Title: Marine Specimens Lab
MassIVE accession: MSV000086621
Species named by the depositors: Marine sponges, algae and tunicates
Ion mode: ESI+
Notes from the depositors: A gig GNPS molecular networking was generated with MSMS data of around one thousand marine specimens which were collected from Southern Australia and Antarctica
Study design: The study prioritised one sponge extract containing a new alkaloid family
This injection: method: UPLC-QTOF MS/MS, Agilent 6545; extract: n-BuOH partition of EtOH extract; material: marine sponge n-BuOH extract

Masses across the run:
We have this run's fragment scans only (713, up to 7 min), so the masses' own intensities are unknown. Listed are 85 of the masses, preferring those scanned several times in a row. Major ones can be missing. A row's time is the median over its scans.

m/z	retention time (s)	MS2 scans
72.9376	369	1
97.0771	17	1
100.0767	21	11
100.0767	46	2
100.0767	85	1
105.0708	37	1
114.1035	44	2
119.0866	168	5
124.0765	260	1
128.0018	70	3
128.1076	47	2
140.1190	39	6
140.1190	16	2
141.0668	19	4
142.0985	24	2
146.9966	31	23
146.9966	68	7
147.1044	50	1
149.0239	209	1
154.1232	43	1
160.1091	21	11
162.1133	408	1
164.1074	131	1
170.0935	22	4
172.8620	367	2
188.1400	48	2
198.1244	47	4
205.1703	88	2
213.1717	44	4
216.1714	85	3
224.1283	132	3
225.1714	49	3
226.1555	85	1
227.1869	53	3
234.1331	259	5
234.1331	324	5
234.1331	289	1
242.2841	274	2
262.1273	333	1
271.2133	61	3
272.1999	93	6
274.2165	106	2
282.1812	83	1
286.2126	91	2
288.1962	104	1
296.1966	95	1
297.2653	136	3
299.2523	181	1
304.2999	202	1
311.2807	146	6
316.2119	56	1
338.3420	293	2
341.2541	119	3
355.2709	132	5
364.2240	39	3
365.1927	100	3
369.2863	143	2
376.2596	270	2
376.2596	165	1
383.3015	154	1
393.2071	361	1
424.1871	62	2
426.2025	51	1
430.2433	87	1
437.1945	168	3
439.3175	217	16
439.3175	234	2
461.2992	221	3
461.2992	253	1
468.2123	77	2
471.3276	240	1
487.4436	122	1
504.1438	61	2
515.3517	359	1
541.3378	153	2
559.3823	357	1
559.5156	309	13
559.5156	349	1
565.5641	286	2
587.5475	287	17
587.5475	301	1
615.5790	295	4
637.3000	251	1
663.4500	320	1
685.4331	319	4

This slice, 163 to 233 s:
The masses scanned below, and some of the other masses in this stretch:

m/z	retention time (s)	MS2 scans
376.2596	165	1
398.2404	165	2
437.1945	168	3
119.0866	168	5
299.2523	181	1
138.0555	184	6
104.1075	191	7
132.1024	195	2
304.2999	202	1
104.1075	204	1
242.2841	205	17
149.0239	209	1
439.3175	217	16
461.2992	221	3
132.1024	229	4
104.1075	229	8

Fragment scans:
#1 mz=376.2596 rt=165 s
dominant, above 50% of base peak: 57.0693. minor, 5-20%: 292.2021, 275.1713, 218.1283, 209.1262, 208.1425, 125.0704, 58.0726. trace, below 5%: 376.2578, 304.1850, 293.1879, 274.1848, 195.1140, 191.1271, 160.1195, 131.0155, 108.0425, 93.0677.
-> [M+H]+ of C21H33N3O3, probably CC(C)(C)C(=O)Nc1cc(NC(=O)C(C)(C)C)cc(NC(=O)C(C)(C)C)c1. Estimated probability 0.71. Likely class: Benzene and substituted derivatives.
Annotated peaks: 376.2578 C21H34N3O3+ precursor; 292.2021 C16H26N3O2+ loss of C5H8O; 218.1283 C12H16N3O+ loss of C9H18O2; 209.1262 C11H17N2O2+ loss of C10H17NO; 208.1425 C11H18N3O+ loss of C10H16O2; 125.0704 C6H9N2O+; 57.0693 C4H9+
Possible structures for C21H33N3O3 [M+H]+ (probability): CC(C)(C)C(=O)Nc1cc(NC(=O)C(C)(C)C)cc(NC(=O)C(C)(C)C)c1, p=71%; other, p=29%

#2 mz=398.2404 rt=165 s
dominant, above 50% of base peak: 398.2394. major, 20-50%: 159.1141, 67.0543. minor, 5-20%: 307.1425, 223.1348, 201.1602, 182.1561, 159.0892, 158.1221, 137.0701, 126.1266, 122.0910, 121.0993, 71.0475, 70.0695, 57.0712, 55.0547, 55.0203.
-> Tentatively CC(C)(C)C(=O)Nc1cc(NC(=O)C(C)(C)C)cc(NC(=O)C(C)(C)C)c1 (C21H33N3O3, [M+Na]+). This ion alone may not settle the call. Estimated probability 0.57.
Annotated peaks: 398.2394 C21H33N3NaO3+ precursor; 159.0892 C8H12N2Na+; 137.0701 C7H9N2O+; 126.1266 C8H16N+; 122.0910 C3H12N3O2+; 67.0543 C5H7+; 57.0712 C4H9+; 55.0547 C4H7+

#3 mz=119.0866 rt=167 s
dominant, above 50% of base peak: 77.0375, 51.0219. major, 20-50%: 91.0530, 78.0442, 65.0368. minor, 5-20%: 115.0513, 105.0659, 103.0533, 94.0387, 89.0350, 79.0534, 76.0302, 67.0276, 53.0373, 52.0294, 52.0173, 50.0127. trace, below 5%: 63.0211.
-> Unassigned.

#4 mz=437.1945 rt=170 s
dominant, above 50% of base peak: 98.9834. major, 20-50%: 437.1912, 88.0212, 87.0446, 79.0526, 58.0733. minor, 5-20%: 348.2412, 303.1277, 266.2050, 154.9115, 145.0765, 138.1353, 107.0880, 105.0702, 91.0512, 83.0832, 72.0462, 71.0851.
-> Tentatively Eplerenone, COC(=O)C1CC2=CC(=O)CCC2(C)C23OC2CC2(C)C(CCC24CCC(=O)O4)C13 (C24H30O6, [M+Na]+). A better scan would help confirm this. Estimated probability 0.53.
Annotated peaks: 437.1912 C24H30NaO6+ precursor; 105.0702 C8H9+; 87.0446 C4H7O2+; 71.0851 C5H11+
Possible structures for C24H30O6 [M+Na]+ (probability): Eplerenone, COC(=O)C1CC2=CC(=O)CCC2(C)C23OC2CC2(C)C(CCC24CCC(=O)O4)C13, p=53%; other, p=47%

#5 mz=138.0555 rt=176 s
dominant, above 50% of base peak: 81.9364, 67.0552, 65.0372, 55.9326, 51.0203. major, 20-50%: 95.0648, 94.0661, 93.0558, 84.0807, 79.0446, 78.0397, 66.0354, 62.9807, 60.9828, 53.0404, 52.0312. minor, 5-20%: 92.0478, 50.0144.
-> Ion formula C7H8NO2+; adduct and structure open. Some main peaks are unassigned, so the spectrum may be mixed.

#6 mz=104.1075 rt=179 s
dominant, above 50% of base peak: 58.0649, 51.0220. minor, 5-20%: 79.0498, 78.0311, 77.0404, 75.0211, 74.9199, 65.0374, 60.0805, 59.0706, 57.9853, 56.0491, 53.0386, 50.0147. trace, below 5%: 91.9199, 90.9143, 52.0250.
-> [M]+ of C5H14NO, probably Choline, C[N+](C)(C)CCO. A better scan would help confirm this. Estimated probability 0.75.
Annotated peaks: 60.0805 C3H10N+ protonated trimethylamine; 58.0649 C3H8N+ dimethyliminium; 56.0491 C3H6N+; 53.0386 C4H5+
Possible structures for C5H14NO [M]+ (probability): Choline, C[N+](C)(C)CCO, p=75%; other, p=25%

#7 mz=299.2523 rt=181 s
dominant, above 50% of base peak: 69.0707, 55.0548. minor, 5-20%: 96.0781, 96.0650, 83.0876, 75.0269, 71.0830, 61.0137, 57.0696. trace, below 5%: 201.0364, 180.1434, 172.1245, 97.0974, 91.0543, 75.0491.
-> By mass alone: 69.0707 C5H9+, 57.0696 C4H9+, 55.0548 C4H7+. Candidate ion formulas, none certain: C17H35N2S+ 0.21.

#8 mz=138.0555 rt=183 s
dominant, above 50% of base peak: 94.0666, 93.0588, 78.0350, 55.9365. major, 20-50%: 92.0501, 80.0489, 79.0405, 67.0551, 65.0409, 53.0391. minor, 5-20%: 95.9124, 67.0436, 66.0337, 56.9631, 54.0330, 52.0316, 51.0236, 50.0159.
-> Ion formula C7H8NO2+; adduct and structure open.

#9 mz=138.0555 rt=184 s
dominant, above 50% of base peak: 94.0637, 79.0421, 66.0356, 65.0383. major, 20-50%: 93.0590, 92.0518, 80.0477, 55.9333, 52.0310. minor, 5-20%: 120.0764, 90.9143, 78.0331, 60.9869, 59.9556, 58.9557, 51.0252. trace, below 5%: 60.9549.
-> Ion formula C7H8NO2+; adduct and structure open. Estimated probability 0.98. Likely class: Pyridines and derivatives. A better scan would help confirm this.
Annotated peaks: 94.0637 C6H8N+ loss of CO2; 78.0331 C5H4N+ loss of C2H4O2; 65.0383 C5H5+ loss of C2H3NO2

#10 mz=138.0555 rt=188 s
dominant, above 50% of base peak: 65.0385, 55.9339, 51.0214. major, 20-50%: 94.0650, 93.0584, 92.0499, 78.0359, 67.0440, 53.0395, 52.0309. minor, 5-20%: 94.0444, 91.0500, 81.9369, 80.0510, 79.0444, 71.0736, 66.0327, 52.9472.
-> Ion formula C7H8NO2+; adduct and structure open. Estimated probability 1.00. Likely class: Pyridines and derivatives.
Annotated peaks: 94.0650 C6H8N+ loss of CO2; 92.0499 C6H6N+ loss of CH2O2; 66.0327 C4H4N+ loss of C3H4O2; 65.0385 C5H5+ loss of C2H3NO2; 53.0395 C4H5+ loss of C3H3NO2; 51.0214 C4H3+ loss of C3H5NO2

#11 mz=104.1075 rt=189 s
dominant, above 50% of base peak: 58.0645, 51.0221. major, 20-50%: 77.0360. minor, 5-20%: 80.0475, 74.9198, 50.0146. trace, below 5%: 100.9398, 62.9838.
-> Ion formula C5H14NO+; adduct and structure open. A better scan would help confirm this.

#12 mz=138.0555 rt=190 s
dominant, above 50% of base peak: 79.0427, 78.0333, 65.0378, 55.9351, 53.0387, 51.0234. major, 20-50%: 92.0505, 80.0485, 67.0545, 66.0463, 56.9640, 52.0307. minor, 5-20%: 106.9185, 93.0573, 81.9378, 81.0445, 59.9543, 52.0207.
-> Ion formula C7H8NO2+; adduct and structure open. Estimated probability 1.00. Likely class: Pyridines and derivatives.
Annotated peaks: 92.0505 C6H6N+ loss of CH2O2; 80.0485 C5H6N+ loss of C2H2O2; 78.0333 C5H4N+ loss of C2H4O2; 67.0545 C5H7+ loss of C2HNO2; 65.0378 C5H5+ loss of C2H3NO2; 53.0387 C4H5+ loss of C3H3NO2; 51.0234 C4H3+ loss of C3H5NO2

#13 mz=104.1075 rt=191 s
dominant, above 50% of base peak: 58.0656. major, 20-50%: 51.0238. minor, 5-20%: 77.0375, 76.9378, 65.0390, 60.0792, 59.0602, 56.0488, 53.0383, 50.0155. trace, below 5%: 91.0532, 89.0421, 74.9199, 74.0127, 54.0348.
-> [M]+ of C5H14NO, probably Choline, C[N+](C)(C)CCO. Estimated probability 0.80. Likely class: Organonitrogen compounds. A better scan would help confirm this.
Annotated peaks: 58.0656 C3H8N+ dimethyliminium; 56.0488 C3H6N+; 53.0383 C4H5+
Possible structures for C5H14NO [M]+ (probability): Choline, C[N+](C)(C)CCO, p=80%; other, p=20%

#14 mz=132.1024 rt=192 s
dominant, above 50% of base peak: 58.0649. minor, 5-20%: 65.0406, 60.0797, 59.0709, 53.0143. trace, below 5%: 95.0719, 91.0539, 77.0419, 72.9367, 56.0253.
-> Likely Beta-alanine betaine, C[N+](C)(C)CCC(=O)[O-] or a close isomer (C6H13NO2, [M+H]+). Estimated probability 0.71. Likely class: Organonitrogen compounds.
Annotated peaks: 60.0797 C3H10N+ protonated trimethylamine; 58.0649 C3H8N+ dimethyliminium

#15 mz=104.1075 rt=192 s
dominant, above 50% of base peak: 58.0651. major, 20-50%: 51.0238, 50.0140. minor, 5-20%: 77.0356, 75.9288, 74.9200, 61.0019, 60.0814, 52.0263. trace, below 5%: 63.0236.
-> [M]+ of C5H14NO, probably Choline, C[N+](C)(C)CCO. A better scan would help confirm this. Estimated probability 0.76.
Annotated peaks: 60.0814 C3H10N+ protonated trimethylamine; 58.0651 C3H8N+ dimethyliminium
Possible structures for C5H14NO [M]+ (probability): Choline, C[N+](C)(C)CCO, p=76%; other, p=24%

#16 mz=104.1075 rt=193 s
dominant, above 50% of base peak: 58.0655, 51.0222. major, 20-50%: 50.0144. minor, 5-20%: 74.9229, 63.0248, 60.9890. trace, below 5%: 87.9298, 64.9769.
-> Ion formula C5H14NO+; adduct and structure open. A better scan would help confirm this.

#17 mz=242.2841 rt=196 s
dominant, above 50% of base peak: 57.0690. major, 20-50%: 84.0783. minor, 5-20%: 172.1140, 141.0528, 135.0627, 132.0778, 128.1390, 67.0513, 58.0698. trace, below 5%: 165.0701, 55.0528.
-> Ion formula C16H36N+; adduct and structure open. Estimated probability 0.98. Likely class: Organonitrogen compounds. A better scan would help confirm this.
Annotated peaks: 57.0690 C4H9+ loss of C12H27N

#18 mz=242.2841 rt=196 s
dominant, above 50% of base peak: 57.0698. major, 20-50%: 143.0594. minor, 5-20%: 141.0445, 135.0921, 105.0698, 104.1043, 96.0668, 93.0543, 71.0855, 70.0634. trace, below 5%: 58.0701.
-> Ion formula C16H36N+; adduct and structure open.

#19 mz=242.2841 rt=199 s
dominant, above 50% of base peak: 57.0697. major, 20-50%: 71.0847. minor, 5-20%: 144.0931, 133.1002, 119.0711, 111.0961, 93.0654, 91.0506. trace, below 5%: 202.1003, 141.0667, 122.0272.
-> Ion formula C16H36N+; adduct and structure open. A better scan would help confirm this. Estimated probability 0.98.
Annotated peaks: 71.0847 C5H11+ loss of C11H25N; 57.0697 C4H9+ loss of C12H27N

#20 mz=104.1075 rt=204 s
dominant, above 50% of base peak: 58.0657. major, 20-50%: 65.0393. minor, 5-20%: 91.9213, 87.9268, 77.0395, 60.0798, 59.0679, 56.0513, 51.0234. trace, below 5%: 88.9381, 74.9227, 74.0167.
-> [M]+ of C5H14NO, probably Choline, C[N+](C)(C)CCO. A better scan would help confirm this. Estimated probability 0.77.
Annotated peaks: 60.0798 C3H10N+ protonated trimethylamine; 58.0657 C3H8N+ dimethyliminium
Possible structures for C5H14NO [M]+ (probability): Choline, C[N+](C)(C)CCO, p=77%; other, p=23%

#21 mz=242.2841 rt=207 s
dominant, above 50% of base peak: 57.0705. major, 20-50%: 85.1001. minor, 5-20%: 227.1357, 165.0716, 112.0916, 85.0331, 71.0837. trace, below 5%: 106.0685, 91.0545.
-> Ion formula C16H36N+; adduct and structure open. A better scan would help confirm this. Estimated probability 0.98.
Annotated peaks: 85.1001 C6H13+ loss of C10H23N; 57.0705 C4H9+ loss of C12H27N

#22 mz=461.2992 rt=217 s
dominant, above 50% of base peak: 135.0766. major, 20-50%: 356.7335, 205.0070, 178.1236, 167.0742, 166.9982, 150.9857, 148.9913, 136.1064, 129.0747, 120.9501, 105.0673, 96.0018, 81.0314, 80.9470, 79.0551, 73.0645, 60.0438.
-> Ion formula C22H47NaO6P+; adduct and structure open. This ion alone may not settle the call. Some main peaks are unassigned, so the spectrum may be mixed.

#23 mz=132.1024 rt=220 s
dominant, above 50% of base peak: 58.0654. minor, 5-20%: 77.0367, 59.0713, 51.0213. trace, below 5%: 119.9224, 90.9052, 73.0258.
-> Ion formula C6H14NO2+; adduct and structure open. A better scan would help confirm this. Estimated probability 0.95.
Annotated peaks: 58.0654 C3H8N+ loss of C3H6O2
Possible structures (probability): Alanine betaine, CC(C(=O)[O-])[N+](C)(C)C as [M+H]+, p=26%; (2-methoxy-2-oxoethyl)-trimethylazanium, COC(=O)C[N+](C)(C)C as [M]+, p=5%; Beta-alanine betaine, C[N+](C)(C)CCC(=O)[O-] as [M+H]+, p=4%; (3-hydroxy-2-oxopropyl)-trimethylazanium, C[N+](C)(C)CC(=O)CO as [M]+, p=3%; other, p=62%

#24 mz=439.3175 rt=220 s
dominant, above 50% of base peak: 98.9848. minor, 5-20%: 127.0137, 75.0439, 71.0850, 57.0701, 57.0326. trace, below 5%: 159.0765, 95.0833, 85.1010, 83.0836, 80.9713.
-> C22H48O6P+; most likely C22H47O6P as [M+H]+. No structure assigned. Estimated probability 0.97. Likely class: Glycerophospholipids.
Annotated peaks: 98.9848 H4O4P+; 75.0439 C3H7O2+; 71.0850 C5H11+; 57.0701 C4H9+; 57.0326 C3H5O+

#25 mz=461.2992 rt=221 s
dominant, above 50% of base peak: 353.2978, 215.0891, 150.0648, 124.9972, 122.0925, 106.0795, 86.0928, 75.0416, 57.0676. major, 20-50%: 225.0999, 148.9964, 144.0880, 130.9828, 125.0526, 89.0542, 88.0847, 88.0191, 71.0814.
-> Appears at about the same time as scan 24, and the two masses fit one molecule, C22H47O6P, as [M+H]+ there and [M+Na]+ here. That would make the ion C22H47NaO6P+.

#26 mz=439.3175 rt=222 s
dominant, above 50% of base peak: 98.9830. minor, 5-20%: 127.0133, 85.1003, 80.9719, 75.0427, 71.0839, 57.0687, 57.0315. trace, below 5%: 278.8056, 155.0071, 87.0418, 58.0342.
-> By mass alone: 85.1003 C6H13+, 75.0427 C3H7O2+, 57.0687 C4H9+.

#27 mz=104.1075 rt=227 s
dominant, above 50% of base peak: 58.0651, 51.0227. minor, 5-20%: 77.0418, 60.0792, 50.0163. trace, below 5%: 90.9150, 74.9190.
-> Ion formula C5H14NO+; adduct and structure open. A better scan would help confirm this.

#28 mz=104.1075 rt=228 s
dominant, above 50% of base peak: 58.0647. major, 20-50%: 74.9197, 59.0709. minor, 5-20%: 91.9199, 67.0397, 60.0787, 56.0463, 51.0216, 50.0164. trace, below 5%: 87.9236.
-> Ion formula C5H14NO+; adduct and structure open. Estimated probability 0.98. Likely class: Organonitrogen compounds. A better scan would help confirm this.
Annotated peaks: 58.0647 C3H8N+ loss of C2H6O

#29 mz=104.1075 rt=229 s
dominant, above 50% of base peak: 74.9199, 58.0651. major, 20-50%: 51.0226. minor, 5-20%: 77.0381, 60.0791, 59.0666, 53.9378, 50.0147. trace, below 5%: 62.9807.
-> Ion formula C5H14NO+; adduct and structure open.

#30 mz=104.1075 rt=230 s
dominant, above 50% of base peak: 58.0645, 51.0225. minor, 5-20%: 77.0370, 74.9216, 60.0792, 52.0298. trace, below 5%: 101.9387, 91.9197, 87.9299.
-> Ion formula C5H14NO+; adduct and structure open. Estimated probability 0.98. Likely class: Organonitrogen compounds. A better scan would help confirm this.
Annotated peaks: 60.0792 C3H10N+ loss of C2H4O; 58.0645 C3H8N+ loss of C2H6O

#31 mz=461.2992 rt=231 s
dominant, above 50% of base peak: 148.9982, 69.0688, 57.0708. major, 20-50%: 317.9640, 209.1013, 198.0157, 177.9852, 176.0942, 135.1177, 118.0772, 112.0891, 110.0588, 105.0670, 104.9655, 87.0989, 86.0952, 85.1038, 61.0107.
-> Comes out with scan 24, and the two masses fit one molecule, C22H47O6P, as [M+H]+ there and [M+Na]+ here. Going by this scan only: By mass alone: 135.1177 C10H15+, 86.0952 C5H12N+, 69.0688 C5H9+, 57.0708 C4H9+. Possible markers: 86.0952 (leucine or isoleucine immonium).

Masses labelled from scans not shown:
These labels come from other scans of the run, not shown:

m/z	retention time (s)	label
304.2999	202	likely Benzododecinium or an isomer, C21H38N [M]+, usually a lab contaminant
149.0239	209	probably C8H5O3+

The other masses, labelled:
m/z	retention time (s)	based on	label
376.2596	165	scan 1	likely CC(C)(C)C(=O)Nc1cc(NC(=O)C(C)(C)C)cc(NC(=O)C(C)(C)C)c1, C21H33N3O3 [M+H]+, usually a lab contaminant
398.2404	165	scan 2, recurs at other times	tentatively CC(C)(C)C(=O)Nc1cc(NC(=O)C(C)(C)C)cc(NC(=O)C(C)(C)C)c1, C21H33N3O3 [M+Na]+, usually a lab contaminant (perhaps background, or a peak's tail)
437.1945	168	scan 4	tentatively Eplerenone, C24H30O6 [M+Na]+
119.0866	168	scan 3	unlabelled
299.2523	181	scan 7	unlabelled
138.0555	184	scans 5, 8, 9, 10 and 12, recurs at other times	probably C7H8NO2+ (the spectrum may be mixed) (perhaps background, or a peak's tail)
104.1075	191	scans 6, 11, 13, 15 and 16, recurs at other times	likely Choline, C5H14NO [M]+ (perhaps background, or a peak's tail)
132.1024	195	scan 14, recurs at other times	likely Beta-alanine betaine or an isomer, C6H13NO2 [M+H]+ (perhaps background, or a peak's tail)
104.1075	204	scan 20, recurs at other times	likely Choline, C5H14NO [M]+ (perhaps background, or a peak's tail)
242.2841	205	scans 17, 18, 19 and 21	probably C16H36N+
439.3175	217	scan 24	probably C22H47O6P [M+H]+
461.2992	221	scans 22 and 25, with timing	probably [M+Na]+ of the molecule that gives 439.3175 (C22H47O6P)
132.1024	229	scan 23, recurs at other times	probably C6H14NO2+ (perhaps background, or a peak's tail)
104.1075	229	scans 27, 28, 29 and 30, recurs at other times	probably C5H14NO+ (perhaps background, or a peak's tail)

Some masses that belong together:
- At 217 s, 2 masses probably come from one molecule, C22H47O6P: 439.3175 [M+H]+ and 461.2992 [M+Na]+.